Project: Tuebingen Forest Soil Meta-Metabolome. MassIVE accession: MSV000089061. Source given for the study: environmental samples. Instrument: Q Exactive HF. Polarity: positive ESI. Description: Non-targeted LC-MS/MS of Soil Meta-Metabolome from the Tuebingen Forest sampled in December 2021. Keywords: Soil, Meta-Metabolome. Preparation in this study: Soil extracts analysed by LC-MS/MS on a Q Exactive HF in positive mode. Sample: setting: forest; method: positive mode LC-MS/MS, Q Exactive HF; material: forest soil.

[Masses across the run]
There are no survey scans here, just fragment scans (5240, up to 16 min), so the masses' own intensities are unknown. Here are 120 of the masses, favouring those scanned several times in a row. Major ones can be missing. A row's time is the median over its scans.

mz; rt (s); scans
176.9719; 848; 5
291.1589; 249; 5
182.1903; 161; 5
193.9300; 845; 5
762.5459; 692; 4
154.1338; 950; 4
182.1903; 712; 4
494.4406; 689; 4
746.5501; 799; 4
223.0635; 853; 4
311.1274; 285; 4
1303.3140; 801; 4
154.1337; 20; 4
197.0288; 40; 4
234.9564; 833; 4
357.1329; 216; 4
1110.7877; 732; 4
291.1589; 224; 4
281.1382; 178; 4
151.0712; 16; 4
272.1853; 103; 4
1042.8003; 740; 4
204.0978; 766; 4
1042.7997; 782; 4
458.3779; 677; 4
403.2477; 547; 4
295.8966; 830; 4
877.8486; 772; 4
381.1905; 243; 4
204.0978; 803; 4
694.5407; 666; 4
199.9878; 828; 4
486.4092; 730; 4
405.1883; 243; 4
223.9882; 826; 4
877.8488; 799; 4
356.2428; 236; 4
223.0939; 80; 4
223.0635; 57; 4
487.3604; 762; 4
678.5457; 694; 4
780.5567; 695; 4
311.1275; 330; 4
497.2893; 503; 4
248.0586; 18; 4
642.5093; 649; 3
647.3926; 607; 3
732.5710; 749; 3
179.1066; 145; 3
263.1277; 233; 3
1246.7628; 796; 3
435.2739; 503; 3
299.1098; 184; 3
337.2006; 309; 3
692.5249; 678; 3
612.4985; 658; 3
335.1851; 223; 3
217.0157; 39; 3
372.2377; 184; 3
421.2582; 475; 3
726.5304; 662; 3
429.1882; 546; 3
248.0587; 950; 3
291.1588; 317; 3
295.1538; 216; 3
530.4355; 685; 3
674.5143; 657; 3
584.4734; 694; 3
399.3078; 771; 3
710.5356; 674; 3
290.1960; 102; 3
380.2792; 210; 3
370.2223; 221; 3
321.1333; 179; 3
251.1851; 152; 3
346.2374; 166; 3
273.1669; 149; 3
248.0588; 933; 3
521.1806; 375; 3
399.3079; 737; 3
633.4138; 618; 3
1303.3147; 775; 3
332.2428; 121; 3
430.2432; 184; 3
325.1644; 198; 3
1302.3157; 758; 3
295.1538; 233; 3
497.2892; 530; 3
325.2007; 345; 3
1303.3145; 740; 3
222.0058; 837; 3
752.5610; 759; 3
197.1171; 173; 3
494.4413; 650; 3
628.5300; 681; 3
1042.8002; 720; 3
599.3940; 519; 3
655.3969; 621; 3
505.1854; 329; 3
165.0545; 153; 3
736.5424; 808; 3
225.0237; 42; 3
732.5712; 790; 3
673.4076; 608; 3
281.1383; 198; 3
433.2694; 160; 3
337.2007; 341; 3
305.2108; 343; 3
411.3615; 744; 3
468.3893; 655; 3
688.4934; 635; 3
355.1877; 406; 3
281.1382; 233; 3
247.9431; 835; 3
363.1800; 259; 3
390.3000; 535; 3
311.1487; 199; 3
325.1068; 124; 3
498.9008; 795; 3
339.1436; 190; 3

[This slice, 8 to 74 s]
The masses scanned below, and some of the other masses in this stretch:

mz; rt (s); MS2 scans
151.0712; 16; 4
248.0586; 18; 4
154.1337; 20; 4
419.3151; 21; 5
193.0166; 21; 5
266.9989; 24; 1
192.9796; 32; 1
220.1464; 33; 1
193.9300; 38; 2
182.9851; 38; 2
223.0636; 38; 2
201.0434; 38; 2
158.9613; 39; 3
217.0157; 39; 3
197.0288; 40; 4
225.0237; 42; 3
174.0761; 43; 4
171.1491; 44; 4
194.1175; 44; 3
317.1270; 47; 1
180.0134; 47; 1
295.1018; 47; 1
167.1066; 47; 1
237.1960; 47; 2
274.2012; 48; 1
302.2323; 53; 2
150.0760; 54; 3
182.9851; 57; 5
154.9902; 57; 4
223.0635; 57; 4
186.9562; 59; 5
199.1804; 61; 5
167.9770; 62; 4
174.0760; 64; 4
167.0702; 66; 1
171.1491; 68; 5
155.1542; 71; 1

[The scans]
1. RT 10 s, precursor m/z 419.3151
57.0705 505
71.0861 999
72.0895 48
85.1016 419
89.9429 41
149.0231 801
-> C26H43O4+; most likely C26H42O4 as [M+H]+. No structure assigned. Class: Benzene and substituted derivatives.
Peak formulas, by exact mass:
  149.0231 C8H5O3+
  85.1016 C6H13+
  71.0861 C5H11+
  57.0705 C4H9+

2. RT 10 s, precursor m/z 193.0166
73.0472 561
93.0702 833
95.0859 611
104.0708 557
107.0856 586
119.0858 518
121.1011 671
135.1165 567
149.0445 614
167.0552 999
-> No confident formula. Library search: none.

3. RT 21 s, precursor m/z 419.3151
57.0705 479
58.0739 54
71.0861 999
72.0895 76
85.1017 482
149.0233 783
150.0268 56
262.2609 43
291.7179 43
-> C26H43O4+; most likely C26H42O4 as [M+H]+. No structure assigned. Class: Benzene and substituted derivatives.
Peak formulas, by exact mass:
  149.0233 C8H5O3+
  85.1017 C6H13+
  71.0861 C5H11+
  57.0705 C4H9+

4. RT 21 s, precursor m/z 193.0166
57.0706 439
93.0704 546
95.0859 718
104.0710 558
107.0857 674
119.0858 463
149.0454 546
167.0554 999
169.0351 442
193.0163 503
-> Likely inorganic or metal-containing ion. A better scan would help confirm this.

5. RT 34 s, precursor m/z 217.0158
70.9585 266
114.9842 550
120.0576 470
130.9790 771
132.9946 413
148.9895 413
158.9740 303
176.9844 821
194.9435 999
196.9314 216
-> Likely iron adduct ion: FeC7H13O4+.

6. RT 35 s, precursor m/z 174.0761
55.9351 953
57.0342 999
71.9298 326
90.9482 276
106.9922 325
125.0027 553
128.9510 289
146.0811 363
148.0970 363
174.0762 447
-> Best ion formula, uncertain: C7H12NO4+. Some main peaks are unassigned, so the spectrum may be mixed.

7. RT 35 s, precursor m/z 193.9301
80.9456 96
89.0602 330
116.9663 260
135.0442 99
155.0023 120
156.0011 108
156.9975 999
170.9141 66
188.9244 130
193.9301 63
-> Likely inorganic or metal-containing ion. A better scan would help confirm this.

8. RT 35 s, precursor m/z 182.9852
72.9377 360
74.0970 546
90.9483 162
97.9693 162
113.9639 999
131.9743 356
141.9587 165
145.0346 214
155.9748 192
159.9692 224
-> Likely inorganic or metal-containing ion.

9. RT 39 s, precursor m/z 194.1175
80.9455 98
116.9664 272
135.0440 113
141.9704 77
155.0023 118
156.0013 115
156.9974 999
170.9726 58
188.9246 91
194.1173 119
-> Composition C11H16NO2+; not identified further. A better scan would help confirm this. Some main peaks are unassigned, so the spectrum may be mixed.

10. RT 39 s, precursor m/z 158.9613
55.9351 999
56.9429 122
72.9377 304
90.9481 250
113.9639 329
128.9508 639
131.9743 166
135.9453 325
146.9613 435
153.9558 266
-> Likely salt cluster ion.

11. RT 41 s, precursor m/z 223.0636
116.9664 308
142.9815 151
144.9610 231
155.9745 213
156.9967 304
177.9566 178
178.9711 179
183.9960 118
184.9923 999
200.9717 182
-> No confident formula. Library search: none.

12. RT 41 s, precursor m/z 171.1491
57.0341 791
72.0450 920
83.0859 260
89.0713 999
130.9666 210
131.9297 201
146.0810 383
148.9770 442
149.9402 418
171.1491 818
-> C9H19N2O+; most likely C9H18N2O as [M+H]+. No structure assigned.
Peak formulas, by exact mass:
  171.1491 C9H19N2O+ (precursor)
  89.0713 C3H9N2O+ (loss of C6H10)
  83.0859 C6H11+ (loss of C3H8N2O)
  72.0450 C3H6NO+ (loss of C6H13N)
  57.0341 C3H5O+ (loss of C6H14N2)

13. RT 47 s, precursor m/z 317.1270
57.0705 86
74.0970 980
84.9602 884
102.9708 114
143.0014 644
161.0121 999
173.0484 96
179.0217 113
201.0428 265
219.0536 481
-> Likely calcium adduct ion: CaC13H25O6+.

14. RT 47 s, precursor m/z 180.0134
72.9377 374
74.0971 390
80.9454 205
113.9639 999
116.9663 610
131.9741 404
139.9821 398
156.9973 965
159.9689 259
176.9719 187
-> No confident formula. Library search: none.

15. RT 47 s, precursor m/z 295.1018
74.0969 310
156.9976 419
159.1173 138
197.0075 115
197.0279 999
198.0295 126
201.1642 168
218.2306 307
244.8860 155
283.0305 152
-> Fragments with one fitting formula: 74.0969 C4H12N+. No confident formula. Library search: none.

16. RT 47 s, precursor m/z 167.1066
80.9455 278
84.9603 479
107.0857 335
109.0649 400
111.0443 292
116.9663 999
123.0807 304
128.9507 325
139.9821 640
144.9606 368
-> Neutral losses: C4H8 to 111.0443, C2H4O2 to 107.0857. Fragments with one fitting formula: 123.0807 C8H11O+, 111.0443 C6H7O2+, 109.0649 C7H9O+, 107.0857 C8H11+. No confident formula. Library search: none.

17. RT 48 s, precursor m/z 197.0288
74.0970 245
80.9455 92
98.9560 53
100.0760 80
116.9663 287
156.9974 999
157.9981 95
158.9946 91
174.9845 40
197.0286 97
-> Likely inorganic or metal-containing ion. A better scan would help confirm this.

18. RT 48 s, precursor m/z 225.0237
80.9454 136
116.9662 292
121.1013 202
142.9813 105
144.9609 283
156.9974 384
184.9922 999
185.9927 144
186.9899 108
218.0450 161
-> No confident formula. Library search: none.

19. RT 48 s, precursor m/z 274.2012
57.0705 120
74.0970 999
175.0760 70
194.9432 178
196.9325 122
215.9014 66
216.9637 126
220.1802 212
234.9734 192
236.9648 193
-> C14H28NO4+; most likely C14H27NO4 as [M+H]+. No structure assigned.
Peak formulas, by exact mass:
  74.0970 C4H12N+
  57.0705 C4H9+

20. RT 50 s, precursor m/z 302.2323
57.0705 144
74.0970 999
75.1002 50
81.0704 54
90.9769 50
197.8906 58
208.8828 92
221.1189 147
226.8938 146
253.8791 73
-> Composition C16H32NO4+; not identified further.
Peak formulas, by exact mass:
  81.0704 C6H9+
  74.0970 C4H12N+
  57.0705 C4H9+

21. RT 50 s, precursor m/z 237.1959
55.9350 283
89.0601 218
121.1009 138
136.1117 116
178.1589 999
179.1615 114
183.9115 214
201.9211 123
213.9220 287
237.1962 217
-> Composition C14H25N2O+; not identified further. A better scan would help confirm this.

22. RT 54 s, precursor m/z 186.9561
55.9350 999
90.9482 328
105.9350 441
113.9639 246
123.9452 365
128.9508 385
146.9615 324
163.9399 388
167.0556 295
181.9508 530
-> Likely inorganic or metal-containing ion.

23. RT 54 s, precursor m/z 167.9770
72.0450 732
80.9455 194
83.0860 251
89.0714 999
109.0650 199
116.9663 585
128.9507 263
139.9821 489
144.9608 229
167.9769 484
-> Neutral losses: CO to 139.9821. No confident formula. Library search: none.

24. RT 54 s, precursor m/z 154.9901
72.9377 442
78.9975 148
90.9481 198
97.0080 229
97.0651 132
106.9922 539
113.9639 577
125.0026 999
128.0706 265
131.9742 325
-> Likely iron adduct ion: FeC4H7N2O+.

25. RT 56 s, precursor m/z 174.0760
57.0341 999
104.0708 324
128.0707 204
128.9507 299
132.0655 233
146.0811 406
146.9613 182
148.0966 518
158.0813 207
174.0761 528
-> Composition C7H12NO4+; not identified further.
Peak formulas, by exact mass:
  174.0761 C7H12NO4+ (precursor)
  146.0811 C6H12NO3+ (loss of CO)
  132.0655 C5H10NO3+ (loss of C2H2O)
  128.0707 C6H10NO2+ (loss of CH2O2)
  104.0708 C4H10NO2+ (loss of C3H2O2)
  57.0341 C3H5O+ (loss of C4H7NO3)

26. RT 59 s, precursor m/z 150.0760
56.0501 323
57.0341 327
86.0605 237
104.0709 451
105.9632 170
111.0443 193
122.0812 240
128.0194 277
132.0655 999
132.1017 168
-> C5H12NO4+; most likely C5H11NO4 as [M+H]+. No structure assigned.
Peak formulas, by exact mass:
  132.0655 C5H10NO3+ (loss of H2O)
  122.0812 C4H12NO3+ (loss of CO)
  104.0709 C4H10NO2+ (loss of CH2O2)
  86.0605 C4H8NO+ (loss of CH2O2 + H2O)
  57.0341 C3H5O+ (loss of C2H7NO3)
  56.0501 C3H6N+ (loss of C2H6O4)

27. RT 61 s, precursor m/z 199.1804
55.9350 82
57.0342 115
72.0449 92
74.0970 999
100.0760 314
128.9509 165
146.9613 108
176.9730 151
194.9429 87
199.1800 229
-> C11H23N2O+; most likely C11H22N2O as [M+H]+. No structure assigned. Class: Organic carbonic acids and derivatives.
Peak formulas, by exact mass:
  199.1800 C11H23N2O+ (precursor)
  100.0760 C5H10NO+ (loss of C6H13N)
  74.0970 C4H12N+ (loss of C7H11NO)
  72.0449 C3H6NO+ (loss of C8H17N)
  57.0342 C3H5O+ (loss of C8H18N2)
Candidates for C11H22N2O [M+H]+, with the chance of each:
  3-cyclohexyl-1,1-diethylurea, CCN(CC)C(=O)NC1CCCCC1 45%
  none of these 55%

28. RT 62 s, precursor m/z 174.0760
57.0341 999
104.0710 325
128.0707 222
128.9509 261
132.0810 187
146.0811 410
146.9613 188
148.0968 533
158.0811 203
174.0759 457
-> Composition C7H12NO4+; not identified further.
Peak formulas, by exact mass:
  174.0759 C7H12NO4+ (precursor)
  146.0811 C6H12NO3+ (loss of CO)
  128.0707 C6H10NO2+ (loss of CH2O2)
  104.0710 C4H10NO2+ (loss of C3H2O2)
  57.0341 C3H5O+ (loss of C4H7NO3)

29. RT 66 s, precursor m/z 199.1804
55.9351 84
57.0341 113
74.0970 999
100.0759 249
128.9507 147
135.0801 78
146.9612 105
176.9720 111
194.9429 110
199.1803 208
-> C11H23N2O+; most likely C11H22N2O as [M+H]+. No structure assigned.
Peak formulas, by exact mass:
  199.1803 C11H23N2O+ (precursor)
  100.0759 C5H10NO+ (loss of C6H13N)
  74.0970 C4H12N+ (loss of C7H11NO)
  57.0341 C3H5O+ (loss of C8H18N2)
Candidates for C11H22N2O [M+H]+, with the chance of each:
  3-cyclohexyl-1,1-diethylurea, CCN(CC)C(=O)NC1CCCCC1 45%
  none of these 55%

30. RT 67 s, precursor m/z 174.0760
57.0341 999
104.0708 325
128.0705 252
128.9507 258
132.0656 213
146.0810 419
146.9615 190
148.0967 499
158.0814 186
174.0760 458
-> Composition C7H12NO4+; not identified further.
Peak formulas, by exact mass:
  174.0760 C7H12NO4+ (precursor)
  146.0810 C6H12NO3+ (loss of CO)
  132.0656 C5H10NO3+ (loss of C2H2O)
  128.0705 C6H10NO2+ (loss of CH2O2)
  104.0708 C4H10NO2+ (loss of C3H2O2)
  57.0341 C3H5O+ (loss of C4H7NO3)

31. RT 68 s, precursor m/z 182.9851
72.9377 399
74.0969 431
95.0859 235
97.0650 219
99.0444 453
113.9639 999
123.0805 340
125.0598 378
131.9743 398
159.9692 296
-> Likely iron adduct ion: FeC5H7N2O2+.

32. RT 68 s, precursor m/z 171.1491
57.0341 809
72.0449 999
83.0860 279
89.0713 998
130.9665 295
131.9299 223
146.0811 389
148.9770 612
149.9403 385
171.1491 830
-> C9H19N2O+; most likely C9H18N2O as [M+H]+. No structure assigned.
Peak formulas, by exact mass:
  171.1491 C9H19N2O+ (precursor)
  89.0713 C3H9N2O+ (loss of C6H10)
  83.0860 C6H11+ (loss of C3H8N2O)
  72.0449 C3H6NO+ (loss of C6H13N)
  57.0341 C3H5O+ (loss of C6H14N2)

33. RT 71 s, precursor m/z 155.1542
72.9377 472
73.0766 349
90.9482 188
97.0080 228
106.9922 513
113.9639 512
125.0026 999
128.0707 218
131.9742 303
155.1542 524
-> Best ion formula, uncertain: C9H19N2+. This spectrum alone may not be enough to confirm it. Some main peaks are unassigned, so the spectrum may be mixed.

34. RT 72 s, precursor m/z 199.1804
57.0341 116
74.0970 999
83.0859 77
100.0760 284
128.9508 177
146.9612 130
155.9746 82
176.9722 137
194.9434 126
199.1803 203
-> C11H23N2O+; most likely C11H22N2O as [M+H]+. No structure assigned. Class: Organic carbonic acids and derivatives.
Peak formulas, by exact mass:
  199.1803 C11H23N2O+ (precursor)
  100.0760 C5H10NO+ (loss of C6H13N)
  83.0859 C6H11+ (loss of C5H12N2O)
  74.0970 C4H12N+ (loss of C7H11NO)
  57.0341 C3H5O+ (loss of C8H18N2)
Candidates for C11H22N2O [M+H]+, with the chance of each:
  3-cyclohexyl-1,1-diethylurea, CCN(CC)C(=O)NC1CCCCC1 45%
  none of these 55%

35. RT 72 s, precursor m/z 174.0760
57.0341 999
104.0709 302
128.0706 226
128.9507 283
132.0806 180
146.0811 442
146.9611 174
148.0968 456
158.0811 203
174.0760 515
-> Composition C7H12NO4+; not identified further.
Peak formulas, by exact mass:
  174.0760 C7H12NO4+ (precursor)
  146.0811 C6H12NO3+ (loss of CO)
  128.0706 C6H10NO2+ (loss of CH2O2)
  104.0709 C4H10NO2+ (loss of C3H2O2)
  57.0341 C3H5O+ (loss of C4H7NO3)

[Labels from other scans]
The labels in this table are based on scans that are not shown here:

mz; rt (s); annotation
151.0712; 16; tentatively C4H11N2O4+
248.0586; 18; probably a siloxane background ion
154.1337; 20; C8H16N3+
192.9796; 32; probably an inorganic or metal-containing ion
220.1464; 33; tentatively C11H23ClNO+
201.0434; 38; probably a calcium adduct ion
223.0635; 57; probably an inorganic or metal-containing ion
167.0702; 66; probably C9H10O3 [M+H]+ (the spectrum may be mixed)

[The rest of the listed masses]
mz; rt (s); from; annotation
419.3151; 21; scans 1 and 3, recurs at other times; probably C26H42O4 [M+H]+ (perhaps background, or a peak's tail)
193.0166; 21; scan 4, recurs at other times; probably an inorganic or metal-containing ion (perhaps background, or a peak's tail)
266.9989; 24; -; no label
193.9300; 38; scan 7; probably an inorganic or metal-containing ion
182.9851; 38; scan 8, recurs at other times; probably an inorganic or metal-containing ion (perhaps background, or a peak's tail)
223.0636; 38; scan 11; no label
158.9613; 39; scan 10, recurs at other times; probably a salt cluster ion (perhaps background, or a peak's tail)
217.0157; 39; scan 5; probably an iron adduct ion
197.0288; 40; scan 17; probably an inorganic or metal-containing ion
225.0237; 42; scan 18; no label
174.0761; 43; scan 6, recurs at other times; tentatively C7H12NO4+ (the spectrum may be mixed) (perhaps background, or a peak's tail)
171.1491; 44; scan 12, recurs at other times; probably C9H18N2O [M+H]+ (perhaps background, or a peak's tail)
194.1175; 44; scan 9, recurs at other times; probably C11H16NO2+ (the spectrum may be mixed) (perhaps background, or a peak's tail)
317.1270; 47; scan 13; probably a calcium adduct ion
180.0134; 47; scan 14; no label
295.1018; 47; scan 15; no label
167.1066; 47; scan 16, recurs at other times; no label (perhaps background, or a peak's tail)
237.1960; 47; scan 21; probably C14H25N2O+
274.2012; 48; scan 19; probably C14H27NO4 [M+H]+
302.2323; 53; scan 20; C16H32NO4+
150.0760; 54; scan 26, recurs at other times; probably C5H11NO4 [M+H]+ (perhaps background, or a peak's tail)
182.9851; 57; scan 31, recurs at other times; probably an iron adduct ion (perhaps background, or a peak's tail)
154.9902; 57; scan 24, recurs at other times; probably an iron adduct ion (perhaps background, or a peak's tail)
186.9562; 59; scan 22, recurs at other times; probably an inorganic or metal-containing ion (perhaps background, or a peak's tail)
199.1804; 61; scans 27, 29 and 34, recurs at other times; probably C11H22N2O [M+H]+ (perhaps background, or a peak's tail)
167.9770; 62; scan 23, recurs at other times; no label (perhaps background, or a peak's tail)
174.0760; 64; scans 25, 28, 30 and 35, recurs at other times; C7H12NO4+ (perhaps background, or a peak's tail)
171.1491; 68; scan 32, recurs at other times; probably C9H18N2O [M+H]+ (perhaps background, or a peak's tail)
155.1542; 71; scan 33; tentatively C9H19N2+ (the spectrum may be mixed)